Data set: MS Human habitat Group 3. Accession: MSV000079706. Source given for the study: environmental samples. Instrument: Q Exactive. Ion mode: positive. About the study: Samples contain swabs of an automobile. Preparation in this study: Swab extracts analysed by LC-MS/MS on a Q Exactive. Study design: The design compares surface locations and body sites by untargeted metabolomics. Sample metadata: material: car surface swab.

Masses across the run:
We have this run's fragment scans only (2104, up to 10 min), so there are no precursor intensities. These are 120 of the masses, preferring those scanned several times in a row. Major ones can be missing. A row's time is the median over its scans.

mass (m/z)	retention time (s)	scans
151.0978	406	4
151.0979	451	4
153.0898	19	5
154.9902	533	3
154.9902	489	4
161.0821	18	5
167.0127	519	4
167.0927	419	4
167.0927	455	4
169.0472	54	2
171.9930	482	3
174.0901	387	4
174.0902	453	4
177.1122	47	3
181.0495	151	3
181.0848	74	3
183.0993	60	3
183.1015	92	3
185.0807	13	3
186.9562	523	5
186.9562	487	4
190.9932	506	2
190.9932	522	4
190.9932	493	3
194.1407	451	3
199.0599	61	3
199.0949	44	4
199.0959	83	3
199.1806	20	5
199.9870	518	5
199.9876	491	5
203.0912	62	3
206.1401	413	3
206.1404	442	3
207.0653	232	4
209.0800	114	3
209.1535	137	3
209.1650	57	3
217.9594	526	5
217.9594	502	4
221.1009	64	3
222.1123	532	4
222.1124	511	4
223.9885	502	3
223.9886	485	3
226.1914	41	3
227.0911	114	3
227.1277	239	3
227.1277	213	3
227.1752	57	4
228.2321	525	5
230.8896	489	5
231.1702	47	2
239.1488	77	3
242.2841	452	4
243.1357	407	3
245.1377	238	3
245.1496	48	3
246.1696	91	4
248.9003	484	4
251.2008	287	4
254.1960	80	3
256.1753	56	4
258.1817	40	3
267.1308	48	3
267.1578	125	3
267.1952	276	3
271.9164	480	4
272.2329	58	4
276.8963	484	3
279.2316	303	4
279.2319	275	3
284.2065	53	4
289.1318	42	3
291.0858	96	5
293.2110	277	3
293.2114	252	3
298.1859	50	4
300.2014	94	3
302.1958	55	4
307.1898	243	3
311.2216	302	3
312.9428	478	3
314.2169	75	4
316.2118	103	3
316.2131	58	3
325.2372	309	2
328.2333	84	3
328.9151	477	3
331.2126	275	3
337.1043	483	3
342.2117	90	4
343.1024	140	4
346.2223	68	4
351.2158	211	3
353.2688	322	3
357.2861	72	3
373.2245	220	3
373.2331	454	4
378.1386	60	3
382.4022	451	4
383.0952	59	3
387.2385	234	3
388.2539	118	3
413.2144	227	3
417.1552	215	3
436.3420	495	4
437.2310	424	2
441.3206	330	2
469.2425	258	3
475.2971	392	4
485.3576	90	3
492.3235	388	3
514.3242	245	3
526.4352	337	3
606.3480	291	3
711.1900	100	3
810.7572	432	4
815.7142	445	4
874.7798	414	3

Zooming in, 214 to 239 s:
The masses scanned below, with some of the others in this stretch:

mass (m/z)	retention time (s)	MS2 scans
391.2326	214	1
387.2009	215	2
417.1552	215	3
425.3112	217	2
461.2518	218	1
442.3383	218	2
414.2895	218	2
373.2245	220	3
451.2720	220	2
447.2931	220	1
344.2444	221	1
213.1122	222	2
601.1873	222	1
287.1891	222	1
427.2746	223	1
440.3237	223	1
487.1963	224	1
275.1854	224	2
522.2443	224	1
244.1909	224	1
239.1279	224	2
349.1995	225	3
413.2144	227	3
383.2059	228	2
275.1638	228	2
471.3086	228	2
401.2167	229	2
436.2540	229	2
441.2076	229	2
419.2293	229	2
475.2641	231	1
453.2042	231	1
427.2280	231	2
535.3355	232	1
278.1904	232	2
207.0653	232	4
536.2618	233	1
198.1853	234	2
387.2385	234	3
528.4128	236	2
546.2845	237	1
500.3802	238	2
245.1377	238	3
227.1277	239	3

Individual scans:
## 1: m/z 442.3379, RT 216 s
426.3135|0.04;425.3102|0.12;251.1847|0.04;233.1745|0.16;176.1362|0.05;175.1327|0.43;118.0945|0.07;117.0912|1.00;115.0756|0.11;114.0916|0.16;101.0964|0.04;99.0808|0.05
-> [M+NH4]+ of C21H44O8; probably PPG (7), CC(O)COC(C)COC(C)COC(C)COC(C)COC(C)COC(C)CO or a near isomer. (p = 0.79). Class: Organooxygen compounds.
Annotated peaks:
425.3102 C21H45O8+
233.1745 C12H25O4+
175.1327 C9H19O3+
117.0912 C6H13O2+
115.0756 C6H11O2+
99.0808 C6H11O+
Chance of each structure for C21H44O8 [M+NH4]+:
0.43 PPG (7), CC(O)COC(C)COC(C)COC(C)COC(C)COC(C)COC(C)CO
0.10 OCCCOCCCOCCCOCCCOCCCOCCCOCCCO
0.07 CC(O)COCC(C)OCC(C)OCC(C)OCC(C)OCC(C)OCC(C)O
0.40 not listed

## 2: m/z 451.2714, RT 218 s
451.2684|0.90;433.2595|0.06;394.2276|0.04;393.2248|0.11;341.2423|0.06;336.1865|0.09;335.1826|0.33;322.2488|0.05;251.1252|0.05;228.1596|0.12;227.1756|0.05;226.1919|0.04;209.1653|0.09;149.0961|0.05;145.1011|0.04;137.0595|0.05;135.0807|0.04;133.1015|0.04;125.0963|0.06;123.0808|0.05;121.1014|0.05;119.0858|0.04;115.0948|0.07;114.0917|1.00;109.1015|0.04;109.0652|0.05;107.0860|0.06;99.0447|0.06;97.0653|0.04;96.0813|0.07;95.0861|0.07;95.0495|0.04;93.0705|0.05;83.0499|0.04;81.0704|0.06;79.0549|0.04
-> Low-mass fragments fit 125.0963 C8H13O+, 114.0917 C6H12NO+, 107.0860 C8H11+, 99.0447 C5H7O2+, 96.0813 C6H10N+, 95.0861 C7H11+, 93.0705 C7H9+, 81.0704 C6H9+. Formula: undetermined. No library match.

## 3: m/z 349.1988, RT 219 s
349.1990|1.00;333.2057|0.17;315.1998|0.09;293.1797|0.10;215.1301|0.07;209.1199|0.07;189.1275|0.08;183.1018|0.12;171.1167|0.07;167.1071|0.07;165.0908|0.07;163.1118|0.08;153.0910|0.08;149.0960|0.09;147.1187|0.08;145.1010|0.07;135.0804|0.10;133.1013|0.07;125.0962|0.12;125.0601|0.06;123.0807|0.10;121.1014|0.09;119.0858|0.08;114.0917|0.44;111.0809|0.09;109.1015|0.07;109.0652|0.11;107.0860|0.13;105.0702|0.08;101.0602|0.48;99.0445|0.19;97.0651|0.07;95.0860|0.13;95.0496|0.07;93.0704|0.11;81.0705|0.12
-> Low-mass fragments fit 171.1167 C13H15+, 145.1010 C11H13+, 125.0601 C7H9O2+, 123.0807 C8H11O+, 121.1014 C9H13+, 119.0858 C9H11+, 114.0917 C6H12NO+, 111.0809 C7H11O+, 109.1015 C8H13+, 109.0652 C7H9O+, 107.0860 C8H11+, 105.0702 C8H9+, 101.0602 C5H9O2+, 99.0445 C5H7O2+, 97.0651 C6H9O+, 95.0860 C7H11+, 95.0496 C6H7O+, 93.0704 C7H9+, 81.0705 C6H9+. Formula: undetermined. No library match.

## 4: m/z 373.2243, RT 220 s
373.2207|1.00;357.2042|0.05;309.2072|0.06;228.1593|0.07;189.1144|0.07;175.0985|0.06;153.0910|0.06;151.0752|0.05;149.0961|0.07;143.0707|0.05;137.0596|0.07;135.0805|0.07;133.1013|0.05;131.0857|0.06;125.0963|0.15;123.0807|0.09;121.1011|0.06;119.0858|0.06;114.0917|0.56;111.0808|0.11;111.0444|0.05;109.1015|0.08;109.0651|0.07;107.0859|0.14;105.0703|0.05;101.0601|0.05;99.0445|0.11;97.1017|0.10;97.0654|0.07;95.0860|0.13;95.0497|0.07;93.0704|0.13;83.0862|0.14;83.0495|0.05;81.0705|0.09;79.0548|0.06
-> Low-mass fragments fit 143.0707 C7H11O3+, 131.0857 C10H11+, 125.0963 C8H13O+, 123.0807 C8H11O+, 121.1011 C9H13+, 119.0858 C9H11+, 114.0917 C6H12NO+, 111.0808 C7H11O+, 111.0444 C6H7O2+, 109.1015 C8H13+, 109.0651 C7H9O+, 107.0859 C8H11+, 105.0703 C8H9+, 101.0601 C5H9O2+, 99.0445 C5H7O2+, 97.1017 C7H13+, 97.0654 C6H9O+, 95.0860 C7H11+, 95.0497 C6H7O+, 93.0704 C7H9+, 83.0862 C6H11+, 83.0495 C5H7O+, 81.0705 C6H9+, 79.0548 C6H7+. Formula: undetermined. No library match.

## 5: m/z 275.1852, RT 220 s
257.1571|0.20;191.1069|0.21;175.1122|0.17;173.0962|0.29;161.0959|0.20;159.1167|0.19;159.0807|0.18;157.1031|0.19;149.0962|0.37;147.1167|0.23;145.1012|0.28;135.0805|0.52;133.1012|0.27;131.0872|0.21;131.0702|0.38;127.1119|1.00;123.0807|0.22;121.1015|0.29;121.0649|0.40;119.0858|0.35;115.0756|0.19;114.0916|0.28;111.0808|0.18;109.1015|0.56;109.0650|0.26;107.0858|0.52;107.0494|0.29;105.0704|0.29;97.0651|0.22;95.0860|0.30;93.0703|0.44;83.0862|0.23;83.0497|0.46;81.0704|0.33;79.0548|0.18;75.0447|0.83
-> Low-mass fragments fit 115.0756 C6H11O2+, 114.0916 C6H12NO+, 111.0808 C7H11O+, 109.1015 C8H13+, 105.0704 C8H9+, 97.0651 C6H9O+, 95.0860 C7H11+, 93.0703 C7H9+, 83.0862 C6H11+, 83.0497 C5H7O+, 81.0704 C6H9+, 79.0548 C6H7+, 75.0447 C3H7O2+. Formula: undetermined. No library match.

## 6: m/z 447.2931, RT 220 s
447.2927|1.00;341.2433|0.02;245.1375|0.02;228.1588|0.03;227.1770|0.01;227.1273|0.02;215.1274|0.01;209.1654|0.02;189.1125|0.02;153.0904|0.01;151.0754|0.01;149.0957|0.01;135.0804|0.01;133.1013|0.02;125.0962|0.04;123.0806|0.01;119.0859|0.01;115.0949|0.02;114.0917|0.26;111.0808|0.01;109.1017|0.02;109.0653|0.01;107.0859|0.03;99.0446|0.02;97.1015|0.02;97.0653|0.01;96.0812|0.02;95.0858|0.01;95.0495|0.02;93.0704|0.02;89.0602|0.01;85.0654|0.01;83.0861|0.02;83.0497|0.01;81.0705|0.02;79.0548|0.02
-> Appears at about the same time as scan 1, and the two masses fit one molecule, C21H44O8, as [M+NH4]+ there and [M+Na]+ here. The ion is then C21H44NaO8+.

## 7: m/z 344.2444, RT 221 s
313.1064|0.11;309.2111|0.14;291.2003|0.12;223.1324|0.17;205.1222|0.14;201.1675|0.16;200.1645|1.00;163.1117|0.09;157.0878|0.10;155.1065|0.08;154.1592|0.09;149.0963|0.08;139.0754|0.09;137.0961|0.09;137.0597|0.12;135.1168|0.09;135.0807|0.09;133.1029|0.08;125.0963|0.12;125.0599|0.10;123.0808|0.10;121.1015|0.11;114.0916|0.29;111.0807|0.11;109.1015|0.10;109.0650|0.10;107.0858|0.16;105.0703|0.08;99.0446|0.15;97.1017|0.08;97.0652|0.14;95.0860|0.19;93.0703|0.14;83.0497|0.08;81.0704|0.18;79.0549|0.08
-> Best ion formula, uncertain: C18H34NO5+. This scan alone may not settle the call. (p = 0.89).
Annotated peaks:
200.1645 C11H22NO2+
163.1117 C11H15O+
155.1065 C9H15O2+
154.1592 C10H20N+
149.0963 C10H13O+
139.0754 C8H11O2+
137.0961 C9H13O+
137.0597 C8H9O2+
135.1168 C10H15+
135.0807 C9H11O+
125.0963 C8H13O+
125.0599 C7H9O2+
123.0808 C8H11O+
121.1015 C9H13+
111.0807 C7H11O+
109.1015 C8H13+
109.0650 C7H9O+
107.0858 C8H11+
105.0703 C8H9+
99.0446 C5H7O2+
97.1017 C7H13+
97.0652 C6H9O+
95.0860 C7H11+
93.0703 C7H9+
83.0497 C5H7O+
81.0704 C6H9+
79.0549 C6H7+

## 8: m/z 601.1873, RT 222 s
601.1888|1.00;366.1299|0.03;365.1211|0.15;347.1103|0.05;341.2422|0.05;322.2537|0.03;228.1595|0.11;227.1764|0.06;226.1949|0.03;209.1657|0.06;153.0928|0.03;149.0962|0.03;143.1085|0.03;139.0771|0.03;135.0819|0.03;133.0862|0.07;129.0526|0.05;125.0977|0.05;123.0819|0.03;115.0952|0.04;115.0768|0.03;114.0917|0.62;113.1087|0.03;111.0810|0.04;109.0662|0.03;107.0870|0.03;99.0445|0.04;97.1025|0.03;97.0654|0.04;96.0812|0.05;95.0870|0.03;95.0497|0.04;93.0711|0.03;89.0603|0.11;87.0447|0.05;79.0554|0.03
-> Best ion formula, uncertain: C28H34NaO13+. This scan alone may not settle the call.

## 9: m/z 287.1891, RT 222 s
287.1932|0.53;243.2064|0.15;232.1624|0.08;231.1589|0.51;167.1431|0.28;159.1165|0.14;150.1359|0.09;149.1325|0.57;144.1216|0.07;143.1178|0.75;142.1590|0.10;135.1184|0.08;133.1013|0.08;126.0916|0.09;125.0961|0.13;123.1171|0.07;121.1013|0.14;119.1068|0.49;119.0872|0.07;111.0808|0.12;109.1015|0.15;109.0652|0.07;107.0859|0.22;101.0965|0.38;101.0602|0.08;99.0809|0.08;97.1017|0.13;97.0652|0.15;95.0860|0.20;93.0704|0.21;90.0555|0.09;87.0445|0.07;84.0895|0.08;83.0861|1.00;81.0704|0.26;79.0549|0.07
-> Low-mass fragments fit 149.1325 C11H17+, 142.1590 C9H20N+, 126.0916 C7H12NO+, 123.1171 C9H15+, 121.1013 C9H13+, 111.0808 C7H11O+, 109.1015 C8H13+, 109.0652 C7H9O+, 107.0859 C8H11+, 101.0965 C6H13O+, 99.0809 C6H11O+, 97.1017 C7H13+, 97.0652 C6H9O+, 95.0860 C7H11+, 93.0704 C7H9+, 87.0445 C4H7O2+, 83.0861 C6H11+, 81.0704 C6H9+, 79.0549 C6H7+. Formula: undetermined. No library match.

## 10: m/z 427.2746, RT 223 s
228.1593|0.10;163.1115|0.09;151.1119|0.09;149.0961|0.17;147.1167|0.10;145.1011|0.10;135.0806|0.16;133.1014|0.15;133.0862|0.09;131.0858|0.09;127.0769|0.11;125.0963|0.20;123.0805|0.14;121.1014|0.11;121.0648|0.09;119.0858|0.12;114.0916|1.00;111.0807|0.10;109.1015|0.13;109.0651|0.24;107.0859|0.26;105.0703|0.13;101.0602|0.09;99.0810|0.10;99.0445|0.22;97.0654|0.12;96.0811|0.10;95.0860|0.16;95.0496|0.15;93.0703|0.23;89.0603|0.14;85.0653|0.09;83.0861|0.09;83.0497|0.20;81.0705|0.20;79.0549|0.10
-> Low-mass fragments fit 147.1167 C11H15+, 145.1011 C11H13+, 131.0858 C10H11+, 125.0963 C8H13O+, 121.1014 C9H13+, 119.0858 C9H11+, 114.0916 C6H12NO+, 111.0807 C7H11O+, 109.1015 C8H13+, 109.0651 C7H9O+, 107.0859 C8H11+, 105.0703 C8H9+, 101.0602 C5H9O2+, 99.0810 C6H11O+, 99.0445 C5H7O2+, 97.0654 C6H9O+, 96.0811 C6H10N+, 95.0860 C7H11+, 95.0496 C6H7O+, 93.0703 C7H9+, 89.0603 C4H9O2+, 85.0653 C5H9O+, 83.0861 C6H11+, 83.0497 C5H7O+, 81.0705 C6H9+, 79.0549 C6H7+. Formula: undetermined. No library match.

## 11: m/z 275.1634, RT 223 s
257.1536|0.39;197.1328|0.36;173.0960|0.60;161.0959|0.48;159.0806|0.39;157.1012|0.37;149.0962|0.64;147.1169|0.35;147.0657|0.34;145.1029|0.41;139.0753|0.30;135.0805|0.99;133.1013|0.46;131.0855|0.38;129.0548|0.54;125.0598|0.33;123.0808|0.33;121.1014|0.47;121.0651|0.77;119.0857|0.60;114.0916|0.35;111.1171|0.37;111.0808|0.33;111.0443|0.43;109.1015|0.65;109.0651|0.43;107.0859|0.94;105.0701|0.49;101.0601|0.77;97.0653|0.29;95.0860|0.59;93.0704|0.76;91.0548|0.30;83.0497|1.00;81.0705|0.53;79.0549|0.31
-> Neutral losses: H2O to 257.1536. Low-mass fragments fit 157.1012 C12H13+, 147.1169 C11H15+, 131.0855 C10H11+, 129.0548 C6H9O3+, 123.0808 C8H11O+, 121.1014 C9H13+, 121.0651 C8H9O+, 119.0857 C9H11+, 114.0916 C6H12NO+, 111.1171 C8H15+, 111.0808 C7H11O+, 111.0443 C6H7O2+, 109.1015 C8H13+, 109.0651 C7H9O+, 107.0859 C8H11+, 105.0701 C8H9+, 101.0601 C5H9O2+, 97.0653 C6H9O+, 95.0860 C7H11+, 93.0704 C7H9+, 91.0548 C7H7+, 83.0497 C5H7O+, 81.0705 C6H9+, 79.0549 C6H7+. Often a marker: 91.0548 (benzyl or tropylium); isomers are possible. Formula: undetermined. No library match.

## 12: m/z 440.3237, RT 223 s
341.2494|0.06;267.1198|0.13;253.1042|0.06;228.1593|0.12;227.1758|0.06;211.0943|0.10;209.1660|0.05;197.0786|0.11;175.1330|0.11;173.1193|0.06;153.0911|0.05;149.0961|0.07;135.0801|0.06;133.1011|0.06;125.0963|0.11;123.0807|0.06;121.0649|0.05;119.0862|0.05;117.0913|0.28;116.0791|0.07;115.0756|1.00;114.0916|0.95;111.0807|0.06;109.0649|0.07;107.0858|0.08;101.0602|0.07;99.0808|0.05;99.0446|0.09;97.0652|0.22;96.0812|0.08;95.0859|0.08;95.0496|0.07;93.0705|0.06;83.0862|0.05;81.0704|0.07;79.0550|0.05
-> Best ion formula, uncertain: C21H46NO8+. (p = 0.82).
Annotated peaks:
228.1593 C12H22NO3+
175.1330 C9H19O3+
153.0911 C9H13O2+
149.0961 C10H13O+
135.0801 C9H11O+
125.0963 C8H13O+
123.0807 C8H11O+
121.0649 C8H9O+
119.0862 C9H11+
117.0913 C6H13O2+
115.0756 C6H11O2+
111.0807 C7H11O+
109.0649 C7H9O+
107.0858 C8H11+
101.0602 C5H9O2+
99.0808 C6H11O+
99.0446 C5H7O2+
97.0652 C6H9O+
95.0859 C7H11+
95.0496 C6H7O+
93.0705 C7H9+
83.0862 C6H11+
81.0704 C6H9+
79.0550 C6H7+

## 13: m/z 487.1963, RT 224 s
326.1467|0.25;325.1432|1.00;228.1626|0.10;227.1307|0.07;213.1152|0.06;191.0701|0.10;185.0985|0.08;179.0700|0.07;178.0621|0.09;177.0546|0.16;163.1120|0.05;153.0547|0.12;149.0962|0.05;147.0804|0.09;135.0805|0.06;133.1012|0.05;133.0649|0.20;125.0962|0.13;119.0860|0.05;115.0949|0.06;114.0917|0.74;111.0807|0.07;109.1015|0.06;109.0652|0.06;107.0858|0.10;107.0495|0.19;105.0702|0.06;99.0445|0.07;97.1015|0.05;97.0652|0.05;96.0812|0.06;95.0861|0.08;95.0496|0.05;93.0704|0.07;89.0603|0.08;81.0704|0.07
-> Best ion formula, uncertain: C26H31O9+. (p = 0.58).
Annotated peaks:
325.1432 C20H21O4+
191.0701 C11H11O3+
179.0700 C10H11O3+
177.0546 C10H9O3+
163.1120 C11H15O+
153.0547 C8H9O3+
149.0962 C10H13O+
147.0804 C10H11O+
135.0805 C9H11O+
133.0649 C9H9O+
125.0962 C8H13O+
119.0860 C9H11+
111.0807 C7H11O+
109.1015 C8H13+
109.0652 C7H9O+
107.0858 C8H11+
107.0495 C7H7O+
105.0702 C8H9+
99.0445 C5H7O2+
97.1015 C7H13+
97.0652 C6H9O+
95.0861 C7H11+
95.0496 C6H7O+
93.0704 C7H9+
89.0603 C4H9O2+
81.0704 C6H9+

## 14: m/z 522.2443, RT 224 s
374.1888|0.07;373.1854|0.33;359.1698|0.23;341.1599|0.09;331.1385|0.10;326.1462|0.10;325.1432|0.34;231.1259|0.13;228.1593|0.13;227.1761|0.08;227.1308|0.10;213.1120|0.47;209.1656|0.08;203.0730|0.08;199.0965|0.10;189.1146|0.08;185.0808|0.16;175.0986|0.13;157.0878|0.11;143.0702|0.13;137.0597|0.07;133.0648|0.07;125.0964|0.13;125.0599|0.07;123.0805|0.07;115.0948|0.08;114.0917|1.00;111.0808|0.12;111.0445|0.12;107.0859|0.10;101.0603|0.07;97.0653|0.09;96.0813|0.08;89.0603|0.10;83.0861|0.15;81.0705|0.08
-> Low-mass fragments fit 125.0964 C8H13O+, 125.0599 C7H9O2+, 114.0917 C6H12NO+, 111.0808 C7H11O+, 111.0445 C6H7O2+, 107.0859 C8H11+, 101.0603 C5H9O2+, 97.0653 C6H9O+, 96.0813 C6H10N+, 89.0603 C4H9O2+, 83.0861 C6H11+, 81.0705 C6H9+. Formula candidates: C25H36N3O9+, score 0.21. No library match.

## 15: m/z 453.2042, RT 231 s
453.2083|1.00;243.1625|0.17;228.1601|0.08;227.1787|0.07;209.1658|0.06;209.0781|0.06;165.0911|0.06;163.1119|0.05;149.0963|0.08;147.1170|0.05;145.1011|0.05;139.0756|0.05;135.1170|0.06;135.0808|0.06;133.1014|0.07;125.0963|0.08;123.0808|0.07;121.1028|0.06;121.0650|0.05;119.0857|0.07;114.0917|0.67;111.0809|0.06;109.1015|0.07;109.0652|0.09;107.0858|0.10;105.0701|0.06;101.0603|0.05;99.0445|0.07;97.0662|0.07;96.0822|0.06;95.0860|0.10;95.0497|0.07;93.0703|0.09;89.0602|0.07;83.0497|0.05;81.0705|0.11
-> Low-mass fragments fit 149.0963 C10H13O+, 147.1170 C11H15+, 145.1011 C11H13+, 135.1170 C10H15+, 135.0808 C9H11O+, 125.0963 C8H13O+, 123.0808 C8H11O+, 121.0650 C8H9O+, 119.0857 C9H11+, 114.0917 C6H12NO+, 111.0809 C7H11O+, 109.1015 C8H13+, 109.0652 C7H9O+, 107.0858 C8H11+, 105.0701 C8H9+, 101.0603 C5H9O2+, 99.0445 C5H7O2+, 95.0860 C7H11+, 95.0497 C6H7O+, 93.0703 C7H9+, 89.0602 C4H9O2+, 83.0497 C5H7O+, 81.0705 C6H9+. Formula candidates: C22H33N2O6S+, score 0.20. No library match.

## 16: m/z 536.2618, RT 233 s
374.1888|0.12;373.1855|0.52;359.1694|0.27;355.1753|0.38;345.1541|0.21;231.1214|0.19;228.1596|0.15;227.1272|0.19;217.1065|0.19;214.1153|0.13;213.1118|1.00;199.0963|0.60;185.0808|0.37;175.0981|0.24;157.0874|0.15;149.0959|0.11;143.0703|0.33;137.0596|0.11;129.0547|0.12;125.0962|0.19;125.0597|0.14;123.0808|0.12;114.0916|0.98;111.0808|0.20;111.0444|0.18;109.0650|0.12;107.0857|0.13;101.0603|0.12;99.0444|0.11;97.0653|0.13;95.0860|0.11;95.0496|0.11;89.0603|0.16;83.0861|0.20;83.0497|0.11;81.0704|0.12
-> Low-mass fragments fit 123.0808 C8H11O+, 114.0916 C6H12NO+, 111.0808 C7H11O+, 111.0444 C6H7O2+, 109.0650 C7H9O+, 107.0857 C8H11+, 101.0603 C5H9O2+, 99.0444 C5H7O2+, 97.0653 C6H9O+, 95.0860 C7H11+, 95.0496 C6H7O+, 89.0603 C4H9O2+, 83.0861 C6H11+, 83.0497 C5H7O+, 81.0704 C6H9+. Often a marker: 89.0603 (polyethylene glycol unit); isomers are possible. Formula: undetermined. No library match.

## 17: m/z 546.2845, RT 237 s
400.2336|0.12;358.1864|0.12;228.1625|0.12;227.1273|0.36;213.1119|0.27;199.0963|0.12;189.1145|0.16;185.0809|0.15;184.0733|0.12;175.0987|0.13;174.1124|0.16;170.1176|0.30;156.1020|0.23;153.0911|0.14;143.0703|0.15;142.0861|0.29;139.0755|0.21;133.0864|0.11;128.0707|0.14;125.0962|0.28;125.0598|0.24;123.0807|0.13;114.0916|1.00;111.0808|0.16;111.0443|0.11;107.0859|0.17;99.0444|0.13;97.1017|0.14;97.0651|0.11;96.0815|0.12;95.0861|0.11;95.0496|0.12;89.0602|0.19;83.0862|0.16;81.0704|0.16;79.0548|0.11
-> Low-mass fragments fit 123.0807 C8H11O+, 114.0916 C6H12NO+, 111.0808 C7H11O+, 111.0443 C6H7O2+, 107.0859 C8H11+, 99.0444 C5H7O2+, 97.1017 C7H13+, 97.0651 C6H9O+, 96.0815 C6H10N+, 95.0861 C7H11+, 95.0496 C6H7O+, 89.0602 C4H9O2+, 83.0862 C6H11+, 81.0704 C6H9+, 79.0548 C6H7+. Often a marker: 89.0602 (polyethylene glycol unit); isomers are possible. Formula: undetermined. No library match.

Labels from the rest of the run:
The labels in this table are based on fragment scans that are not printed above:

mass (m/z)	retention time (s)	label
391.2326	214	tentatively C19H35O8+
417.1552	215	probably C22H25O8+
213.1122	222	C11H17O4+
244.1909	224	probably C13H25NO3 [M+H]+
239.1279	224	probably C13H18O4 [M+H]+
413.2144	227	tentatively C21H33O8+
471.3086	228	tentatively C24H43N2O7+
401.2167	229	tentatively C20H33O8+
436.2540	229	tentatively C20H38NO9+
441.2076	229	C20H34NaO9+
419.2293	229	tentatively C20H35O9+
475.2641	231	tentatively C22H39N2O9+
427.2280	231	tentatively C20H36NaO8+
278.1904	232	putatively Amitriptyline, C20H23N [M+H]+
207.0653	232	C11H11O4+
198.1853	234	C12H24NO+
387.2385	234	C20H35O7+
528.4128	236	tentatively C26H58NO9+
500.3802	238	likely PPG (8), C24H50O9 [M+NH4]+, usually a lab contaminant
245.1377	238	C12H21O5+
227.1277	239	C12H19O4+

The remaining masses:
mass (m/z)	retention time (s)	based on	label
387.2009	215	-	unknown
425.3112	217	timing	probably [M+H]+ of the molecule that gives 442.3383 (likely PPG (7) or an isomer), usually a lab contaminant
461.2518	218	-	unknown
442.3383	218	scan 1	likely PPG (7) or an isomer, C21H44O8 [M+NH4]+, usually a lab contaminant
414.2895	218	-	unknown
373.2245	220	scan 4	unknown
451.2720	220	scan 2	unknown
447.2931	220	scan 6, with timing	probably [M+Na]+ of the molecule that gives 442.3383 (likely PPG (7) or an isomer), usually a lab contaminant
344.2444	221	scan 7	tentatively C18H34NO5+
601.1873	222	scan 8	tentatively C28H34NaO13+
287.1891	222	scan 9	unknown
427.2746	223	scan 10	unknown
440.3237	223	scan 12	tentatively C21H46NO8+
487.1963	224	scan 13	tentatively C26H31O9+
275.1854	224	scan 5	unknown
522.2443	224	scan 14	unknown
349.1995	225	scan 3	unknown
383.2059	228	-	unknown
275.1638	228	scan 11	unknown
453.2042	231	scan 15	unknown
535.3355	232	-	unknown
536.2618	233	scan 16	unknown
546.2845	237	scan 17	unknown

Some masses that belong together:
- At 218 s, 3 masses probably come from one molecule, likely PPG (7) or an isomer (C21H44O8), usually a lab contaminant: 442.3383 [M+NH4]+, 425.3112 [M+H]+ and 447.2931 [M+Na]+.